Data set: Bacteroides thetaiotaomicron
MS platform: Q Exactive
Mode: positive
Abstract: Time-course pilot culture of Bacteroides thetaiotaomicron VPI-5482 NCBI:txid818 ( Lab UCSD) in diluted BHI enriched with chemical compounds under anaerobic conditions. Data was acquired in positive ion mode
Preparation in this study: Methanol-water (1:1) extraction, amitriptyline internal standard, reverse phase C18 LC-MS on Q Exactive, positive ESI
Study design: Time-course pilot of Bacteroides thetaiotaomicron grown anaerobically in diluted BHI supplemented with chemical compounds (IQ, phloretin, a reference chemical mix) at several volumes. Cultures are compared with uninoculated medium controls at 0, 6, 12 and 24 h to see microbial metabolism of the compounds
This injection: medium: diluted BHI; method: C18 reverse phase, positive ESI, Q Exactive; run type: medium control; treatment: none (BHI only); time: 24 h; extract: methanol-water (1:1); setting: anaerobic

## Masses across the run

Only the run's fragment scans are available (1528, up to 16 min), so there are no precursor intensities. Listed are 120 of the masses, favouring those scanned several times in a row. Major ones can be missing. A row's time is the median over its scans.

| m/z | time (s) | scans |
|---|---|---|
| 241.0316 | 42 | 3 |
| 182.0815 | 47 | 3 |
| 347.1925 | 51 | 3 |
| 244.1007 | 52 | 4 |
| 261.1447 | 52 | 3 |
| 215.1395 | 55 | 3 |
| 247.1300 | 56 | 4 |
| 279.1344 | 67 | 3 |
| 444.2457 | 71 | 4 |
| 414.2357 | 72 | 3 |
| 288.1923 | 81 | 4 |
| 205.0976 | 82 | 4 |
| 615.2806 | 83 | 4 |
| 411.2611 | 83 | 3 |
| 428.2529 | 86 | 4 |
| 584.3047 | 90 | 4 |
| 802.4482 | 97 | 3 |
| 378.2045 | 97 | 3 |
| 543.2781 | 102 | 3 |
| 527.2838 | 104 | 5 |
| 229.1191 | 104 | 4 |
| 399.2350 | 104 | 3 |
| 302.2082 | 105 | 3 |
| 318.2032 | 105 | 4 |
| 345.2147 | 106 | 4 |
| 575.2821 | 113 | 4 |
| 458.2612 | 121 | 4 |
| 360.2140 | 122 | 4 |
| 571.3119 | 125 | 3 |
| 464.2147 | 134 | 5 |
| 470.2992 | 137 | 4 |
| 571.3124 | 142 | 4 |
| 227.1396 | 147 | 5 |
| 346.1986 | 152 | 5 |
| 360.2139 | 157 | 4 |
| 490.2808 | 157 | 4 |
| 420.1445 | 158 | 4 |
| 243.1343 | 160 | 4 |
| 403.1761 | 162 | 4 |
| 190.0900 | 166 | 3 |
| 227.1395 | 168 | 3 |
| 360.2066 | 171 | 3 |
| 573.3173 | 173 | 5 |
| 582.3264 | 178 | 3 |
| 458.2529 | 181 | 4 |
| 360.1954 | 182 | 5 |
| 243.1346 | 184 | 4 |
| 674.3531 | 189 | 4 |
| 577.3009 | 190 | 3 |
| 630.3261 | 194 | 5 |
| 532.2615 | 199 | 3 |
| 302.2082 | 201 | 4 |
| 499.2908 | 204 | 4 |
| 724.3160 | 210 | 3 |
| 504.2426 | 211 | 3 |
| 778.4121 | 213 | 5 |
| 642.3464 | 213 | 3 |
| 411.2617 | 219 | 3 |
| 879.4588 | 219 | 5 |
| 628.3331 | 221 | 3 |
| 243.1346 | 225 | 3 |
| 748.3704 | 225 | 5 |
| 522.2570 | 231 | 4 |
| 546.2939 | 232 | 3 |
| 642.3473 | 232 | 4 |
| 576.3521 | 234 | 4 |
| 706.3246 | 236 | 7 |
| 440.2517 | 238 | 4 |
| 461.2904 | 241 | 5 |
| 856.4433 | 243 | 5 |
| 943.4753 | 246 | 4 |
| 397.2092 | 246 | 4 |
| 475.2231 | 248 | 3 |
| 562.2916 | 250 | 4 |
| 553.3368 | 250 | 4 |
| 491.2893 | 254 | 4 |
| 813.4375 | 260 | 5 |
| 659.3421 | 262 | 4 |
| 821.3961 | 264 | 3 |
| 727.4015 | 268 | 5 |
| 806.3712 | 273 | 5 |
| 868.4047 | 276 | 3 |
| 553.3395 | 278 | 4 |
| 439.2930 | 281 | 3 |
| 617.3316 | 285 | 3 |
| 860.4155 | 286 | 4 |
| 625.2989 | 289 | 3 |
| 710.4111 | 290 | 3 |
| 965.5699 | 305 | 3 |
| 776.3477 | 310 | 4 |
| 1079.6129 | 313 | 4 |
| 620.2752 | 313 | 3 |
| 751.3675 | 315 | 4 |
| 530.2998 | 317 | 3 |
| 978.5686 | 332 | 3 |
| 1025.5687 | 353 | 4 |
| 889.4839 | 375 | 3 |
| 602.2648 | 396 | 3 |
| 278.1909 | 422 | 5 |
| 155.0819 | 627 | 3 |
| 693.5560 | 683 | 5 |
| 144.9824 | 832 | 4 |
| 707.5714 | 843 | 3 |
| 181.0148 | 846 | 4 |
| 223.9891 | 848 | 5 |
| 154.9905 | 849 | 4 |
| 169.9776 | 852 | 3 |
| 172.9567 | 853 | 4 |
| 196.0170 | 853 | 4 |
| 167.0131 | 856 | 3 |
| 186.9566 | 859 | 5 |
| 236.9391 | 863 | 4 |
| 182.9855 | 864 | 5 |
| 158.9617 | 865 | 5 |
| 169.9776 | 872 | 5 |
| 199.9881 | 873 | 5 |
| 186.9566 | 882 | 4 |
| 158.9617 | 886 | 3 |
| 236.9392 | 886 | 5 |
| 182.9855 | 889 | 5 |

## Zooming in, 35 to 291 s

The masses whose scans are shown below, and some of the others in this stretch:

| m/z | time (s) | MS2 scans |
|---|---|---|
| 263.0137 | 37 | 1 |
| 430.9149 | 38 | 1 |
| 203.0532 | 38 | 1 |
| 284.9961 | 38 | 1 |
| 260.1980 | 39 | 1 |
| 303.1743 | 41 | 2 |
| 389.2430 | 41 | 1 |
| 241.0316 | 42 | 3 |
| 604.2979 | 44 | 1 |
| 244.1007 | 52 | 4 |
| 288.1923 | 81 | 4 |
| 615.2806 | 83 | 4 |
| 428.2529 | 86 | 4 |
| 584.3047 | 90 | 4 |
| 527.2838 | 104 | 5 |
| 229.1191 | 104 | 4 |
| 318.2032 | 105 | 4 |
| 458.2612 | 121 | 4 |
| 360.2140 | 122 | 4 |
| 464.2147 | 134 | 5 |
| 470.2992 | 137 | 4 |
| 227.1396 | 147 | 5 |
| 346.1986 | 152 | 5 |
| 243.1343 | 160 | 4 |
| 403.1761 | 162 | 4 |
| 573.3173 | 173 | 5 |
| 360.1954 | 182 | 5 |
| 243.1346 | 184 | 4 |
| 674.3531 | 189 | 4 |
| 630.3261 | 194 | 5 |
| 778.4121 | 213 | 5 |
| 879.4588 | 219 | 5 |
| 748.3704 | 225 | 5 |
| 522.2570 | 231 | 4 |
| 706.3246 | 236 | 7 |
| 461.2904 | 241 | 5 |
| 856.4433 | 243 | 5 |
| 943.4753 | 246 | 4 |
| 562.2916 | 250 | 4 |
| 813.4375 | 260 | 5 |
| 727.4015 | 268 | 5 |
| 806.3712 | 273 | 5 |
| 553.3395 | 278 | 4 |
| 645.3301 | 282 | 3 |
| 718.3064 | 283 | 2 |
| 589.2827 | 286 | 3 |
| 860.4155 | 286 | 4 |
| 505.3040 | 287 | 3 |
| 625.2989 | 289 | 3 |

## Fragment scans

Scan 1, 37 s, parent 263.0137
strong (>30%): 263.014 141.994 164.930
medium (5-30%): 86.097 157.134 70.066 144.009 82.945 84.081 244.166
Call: [M+Na]+ of C6H12N2O4S2, probably Cystine, NC(CSSCC(N)C(=O)O)C(=O)O. Likely class: Carboxylic acids and derivatives.
Possible structures for C6H12N2O4S2 [M+Na]+ (probability):
  Cystine, NC(CSSCC(N)C(=O)O)C(=O)O 0.76
  none of these 0.24
Fragment ions:
  70.066 C4H8N+
  84.081 C5H10N+
  86.097 C5H12N+
  141.994 C3H5NNaO2S+
  144.009 C3H7NNaO2S+
  263.014 C6H12N2NaO4S2+ (precursor)

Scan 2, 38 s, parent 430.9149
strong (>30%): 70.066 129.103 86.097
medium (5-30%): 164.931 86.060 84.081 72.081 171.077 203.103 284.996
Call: Likely salt cluster ion. This scan alone may not settle the call.

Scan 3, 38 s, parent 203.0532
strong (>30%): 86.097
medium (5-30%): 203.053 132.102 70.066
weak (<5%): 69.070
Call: No annotation.

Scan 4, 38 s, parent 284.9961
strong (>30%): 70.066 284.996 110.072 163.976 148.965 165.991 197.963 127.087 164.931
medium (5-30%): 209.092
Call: Appears at about the same time as scan 1, and together they fit one molecule, C6H12N2O4S2, as [M+Na]+ there and [M+2Na-H]+ here. Going by this scan only: Small ions: 70.066 C4H8N+.

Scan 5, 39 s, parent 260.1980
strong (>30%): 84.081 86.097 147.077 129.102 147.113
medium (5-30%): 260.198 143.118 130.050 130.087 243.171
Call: Ion C12H26N3O3+, likely [M+H]+ of C12H25N3O3; structure open. Likely class: Carboxylic acids and derivatives.
Possible structures for C12H25N3O3 [M+H]+ (probability):
  Lysyl-Isoleucine, CCC(C)C(NC(=O)C(N)CCCCN)C(=O)O 0.09
  isoleucyl-lysine, CCC(C)C(N)C(=O)NC(CCCCN)C(=O)O 0.05
  H-Lys-Leu-OH, CC(C)CC(NC(=O)C(N)CCCCN)C(=O)O 0.05
  6-amino-2-(2-aminohexanoylamino)hexanoic acid, CCCCC(N)C(=O)NC(CCCCN)C(=O)O 0.03
  none of these 0.78
Fragment ions:
  84.081 C5H10N+
  86.097 C5H12N+
  129.102 C6H13N2O+
  130.050 C5H8NO3+
  130.087 C6H12NO2+
  143.118 C7H15N2O+
  147.077 C5H11N2O3+
  147.113 C6H15N2O2+
  243.171 C12H23N2O3+ loss of NH3
  260.198 C12H26N3O3+ (precursor)

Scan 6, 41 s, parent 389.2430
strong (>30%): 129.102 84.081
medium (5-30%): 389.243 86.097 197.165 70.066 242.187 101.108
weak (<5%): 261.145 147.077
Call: Small ions: 129.102 C6H13N2O+, 101.108 C5H13N2+, 86.097 C5H12N+, 84.081 C5H10N+, 70.066 C4H8N+.

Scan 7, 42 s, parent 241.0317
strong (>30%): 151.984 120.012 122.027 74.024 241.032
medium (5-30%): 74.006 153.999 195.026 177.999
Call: Comes out with scan 1, and together they fit one molecule, C6H12N2O4S2, as [M+Na]+ there and [M+H]+ here. C6H12N2O4S2, seen as [M+H]+. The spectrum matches Cystine, NC(CSSCC(N)C(=O)O)C(=O)O (MSI level 2). Compound class: Carboxylic acids and derivatives.
Fragment ions:
  74.006 C2H4NS+
  74.024 C2H4NO2+
  120.012 C3H6NO2S+
  122.027 C3H8NO2S+
  151.984 C3H6NO2S2+ loss of C3H7NO2
  153.999 C3H8NO2S2+ loss of C3H5NO2
  177.999 C5H8NO2S2+ loss of CH5NO2
  195.026 C5H11N2O2S2+ loss of CH2O2
  241.032 C6H13N2O4S2+ (precursor)

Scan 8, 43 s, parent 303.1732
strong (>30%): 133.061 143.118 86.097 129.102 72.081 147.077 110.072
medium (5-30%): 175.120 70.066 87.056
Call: Small ions: 147.077 C5H11N2O3+, 143.118 C7H15N2O+, 129.102 C6H13N2O+, 87.056 C3H7N2O+, 86.097 C5H12N+, 72.081 C4H10N+, 70.066 C4H8N+.

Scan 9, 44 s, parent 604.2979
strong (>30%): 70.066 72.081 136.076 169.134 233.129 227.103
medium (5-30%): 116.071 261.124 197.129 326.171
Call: [M+H]+ of C29H41N5O9; probably beta-casochemotide-1, CC(C)C(NC(=O)C1CCCN1C(=O)C(N)Cc1ccc(O)cc1)C(=O)NC(CCC(=O)O)C(=O)N1CCCC1C(=O)O or a near isomer. Likely class: Polypeptides.
Fragment ions:
  70.066 C4H8N+
  72.081 C4H10N+
  116.071 C5H10NO2+
  136.076 C8H10NO+
  169.134 C9H17N2O+
  197.129 C10H17N2O2+
  227.103 C10H15N2O4+
  233.129 C13H17N2O2+
  261.124 C14H17N2O3+
  326.171 C15H24N3O5+

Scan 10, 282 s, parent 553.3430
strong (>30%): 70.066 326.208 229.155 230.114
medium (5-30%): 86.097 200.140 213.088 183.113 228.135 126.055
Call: Small ions: 126.055 C6H8NO2+, 86.097 C5H12N+, 70.066 C4H8N+. Ranked ion formulas (unconfirmed): C28H49N4O5S+ 0.29.

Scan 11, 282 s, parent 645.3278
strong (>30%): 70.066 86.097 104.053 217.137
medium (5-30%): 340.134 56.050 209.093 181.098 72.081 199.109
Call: Best ion formula, uncertain: C28H49N6O9S+.
Possible structures for C28H48N6O9S [M+H]+ (probability):
  CCC(C)C(NC(=O)C(CCSC)NC(=O)C1CCCN1C(=O)C(N)CCC(=O)O)C(=O)NCC(=O)NC(C(=O)O)C(C)C 0.19
  none of these 0.81
Fragment ions:
  56.050 C3H6N+
  70.066 C4H8N+
  72.081 C4H10N+
  86.097 C5H12N+
  104.053 C4H10NS+
  181.098 C9H13N2O2+
  199.109 C9H15N2O3+
  209.093 C10H13N2O3+
  217.137 C10H21N2OS+

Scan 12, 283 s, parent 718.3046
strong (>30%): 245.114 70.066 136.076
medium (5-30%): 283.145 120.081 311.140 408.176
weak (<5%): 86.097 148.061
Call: Small ions: 136.076 C8H10NO+, 120.081 C8H10N+, 70.066 C4H8N+. Ranked ion formulas (unconfirmed): C31H48N3O16+ 0.10.

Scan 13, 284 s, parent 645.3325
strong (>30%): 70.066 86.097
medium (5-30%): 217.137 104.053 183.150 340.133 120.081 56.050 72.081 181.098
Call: Small ions: 120.081 C8H10N+, 86.097 C5H12N+, 72.081 C4H10N+, 70.066 C4H8N+, 56.050 C3H6N+.

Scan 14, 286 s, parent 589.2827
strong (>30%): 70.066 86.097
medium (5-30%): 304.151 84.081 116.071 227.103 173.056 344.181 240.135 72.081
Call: Ion C24H41N6O11+, likely [M+H]+ of C24H40N6O11; structure open. This scan alone may not settle the call.
Fragment ions:
  70.066 C4H8N+
  72.081 C4H10N+
  84.081 C5H10N+
  86.097 C5H12N+
  116.071 C5H10NO2+
  173.056 C6H9N2O4+
  227.103 C10H15N2O4+
  240.135 C11H18N3O3+
  304.151 C12H22N3O6+

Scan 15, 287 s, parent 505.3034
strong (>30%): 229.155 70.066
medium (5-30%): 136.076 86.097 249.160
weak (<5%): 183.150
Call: [M+H]+ of C26H40N4O6; a weak lead is CCC(C)C(NC(=O)C1CCCN1C(=O)C(NC(=O)C(N)Cc1ccc(O)cc1)C(C)CC)C(=O)O or something close to it.
Fragment ions:
  70.066 C4H8N+
  86.097 C5H12N+
  136.076 C8H10NO+
  229.155 C11H21N2O3+
  249.160 C14H21N2O2+

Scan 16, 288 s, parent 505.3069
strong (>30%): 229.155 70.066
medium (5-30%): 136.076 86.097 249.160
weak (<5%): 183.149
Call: Ranked ion formulas (unconfirmed): C31H41N2O4+ 0.75. Top candidate: [M+H]+ of C31H40N2O4. If C31H41N2O4+: peaks explained: 249.160 C14H21N2O2+, 229.155 C11H21N2O3+, 136.076 C8H10NO+, 86.097 C5H12N+, 70.066 C4H8N+.

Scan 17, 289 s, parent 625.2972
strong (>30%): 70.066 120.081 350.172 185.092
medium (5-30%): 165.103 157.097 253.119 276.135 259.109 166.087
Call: [M+H]+ of C31H40N6O8; a weak lead is NC(=O)CCC(NC(=O)C(N)Cc1ccccc1)C(=O)N1CCCC1C(=O)NC(CO)C(=O)NC(Cc1ccccc1)C(=O)O or something close to it. Likely class: Carboxylic acids and derivatives.
Fragment ions:
  70.066 C4H8N+
  120.081 C8H10N+
  157.097 C7H13N2O2+
  165.103 C9H13N2O+
  166.087 C9H12NO2+
  185.092 C8H13N2O3+
  253.119 C12H17N2O4+
  259.109 C14H15N2O3+
  276.135 C14H18N3O3+
  350.172 C17H24N3O5+

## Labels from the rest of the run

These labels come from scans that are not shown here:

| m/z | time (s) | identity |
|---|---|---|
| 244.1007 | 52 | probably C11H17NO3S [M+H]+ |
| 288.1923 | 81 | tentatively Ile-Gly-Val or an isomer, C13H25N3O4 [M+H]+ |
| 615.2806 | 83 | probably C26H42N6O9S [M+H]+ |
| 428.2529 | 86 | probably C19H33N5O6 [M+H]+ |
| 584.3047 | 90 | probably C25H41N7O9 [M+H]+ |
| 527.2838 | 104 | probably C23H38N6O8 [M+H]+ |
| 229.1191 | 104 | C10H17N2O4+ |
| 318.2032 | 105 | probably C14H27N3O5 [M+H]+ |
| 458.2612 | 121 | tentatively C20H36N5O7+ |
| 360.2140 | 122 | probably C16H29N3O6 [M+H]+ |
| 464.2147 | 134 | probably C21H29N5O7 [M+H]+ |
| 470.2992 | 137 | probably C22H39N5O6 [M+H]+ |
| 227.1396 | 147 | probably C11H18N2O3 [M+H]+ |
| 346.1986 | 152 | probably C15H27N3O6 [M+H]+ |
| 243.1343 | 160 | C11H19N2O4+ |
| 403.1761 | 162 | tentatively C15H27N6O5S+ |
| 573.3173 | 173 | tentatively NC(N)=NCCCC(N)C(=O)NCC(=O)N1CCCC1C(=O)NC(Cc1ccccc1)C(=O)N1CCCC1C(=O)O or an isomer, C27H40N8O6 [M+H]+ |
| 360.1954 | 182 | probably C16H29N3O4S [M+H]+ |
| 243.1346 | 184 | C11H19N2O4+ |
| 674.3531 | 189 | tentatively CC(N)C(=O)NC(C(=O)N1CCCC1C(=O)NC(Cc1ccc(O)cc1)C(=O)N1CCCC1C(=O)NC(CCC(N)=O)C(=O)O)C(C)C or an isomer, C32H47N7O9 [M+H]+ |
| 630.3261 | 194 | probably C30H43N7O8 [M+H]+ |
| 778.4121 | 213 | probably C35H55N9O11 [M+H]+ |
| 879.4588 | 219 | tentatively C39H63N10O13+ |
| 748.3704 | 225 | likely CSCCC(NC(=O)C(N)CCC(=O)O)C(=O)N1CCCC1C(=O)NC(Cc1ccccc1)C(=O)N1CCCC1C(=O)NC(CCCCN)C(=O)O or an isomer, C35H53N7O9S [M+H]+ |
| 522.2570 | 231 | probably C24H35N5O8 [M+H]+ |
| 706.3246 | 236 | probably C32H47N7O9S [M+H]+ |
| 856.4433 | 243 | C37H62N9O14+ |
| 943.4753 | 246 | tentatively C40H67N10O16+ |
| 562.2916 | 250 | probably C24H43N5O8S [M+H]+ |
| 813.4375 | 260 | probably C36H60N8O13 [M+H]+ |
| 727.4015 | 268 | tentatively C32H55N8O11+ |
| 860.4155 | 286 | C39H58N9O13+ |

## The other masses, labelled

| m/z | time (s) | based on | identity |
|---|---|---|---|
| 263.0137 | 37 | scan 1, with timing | probably [M+Na]+ of the molecule that gives 241.0316 (putatively Cystine) |
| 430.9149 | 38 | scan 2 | probably a salt cluster ion |
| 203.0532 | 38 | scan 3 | not assigned |
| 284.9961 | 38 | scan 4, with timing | probably [M+2Na-H]+ of the molecule that gives 241.0316 (putatively Cystine) |
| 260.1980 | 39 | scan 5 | probably C12H25N3O3 [M+H]+ |
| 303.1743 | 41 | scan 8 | not assigned |
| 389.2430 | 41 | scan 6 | not assigned |
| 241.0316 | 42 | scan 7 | putatively Cystine, C6H12N2O4S2 [M+H]+ |
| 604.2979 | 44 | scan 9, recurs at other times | likely beta-casochemotide-1 or an isomer, C29H41N5O9 [M+H]+ (perhaps background, or a peak's tail) |
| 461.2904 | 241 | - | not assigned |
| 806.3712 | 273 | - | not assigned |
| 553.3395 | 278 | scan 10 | not assigned |
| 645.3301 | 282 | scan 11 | tentatively C28H49N6O9S+ |
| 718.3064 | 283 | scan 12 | not assigned |
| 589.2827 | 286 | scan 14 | probably C24H40N6O11 [M+H]+ |
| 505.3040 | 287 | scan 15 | tentatively CCC(C)C(NC(=O)C1CCCN1C(=O)C(NC(=O)C(N)Cc1ccc(O)cc1)C(C)CC)C(=O)O or an isomer, C26H40N4O6 [M+H]+ |
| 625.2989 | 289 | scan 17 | tentatively NC(=O)CCC(NC(=O)C(N)Cc1ccccc1)C(=O)N1CCCC1C(=O)NC(CO)C(=O)NC(Cc1ccccc1)C(=O)O or an isomer, C31H40N6O8 [M+H]+ |

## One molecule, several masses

- At 42 s, 3 masses probably come from one molecule, putatively Cystine (C6H12N2O4S2): 241.0316 [M+H]+, 263.0137 [M+Na]+ and 284.9961 [M+2Na-H]+.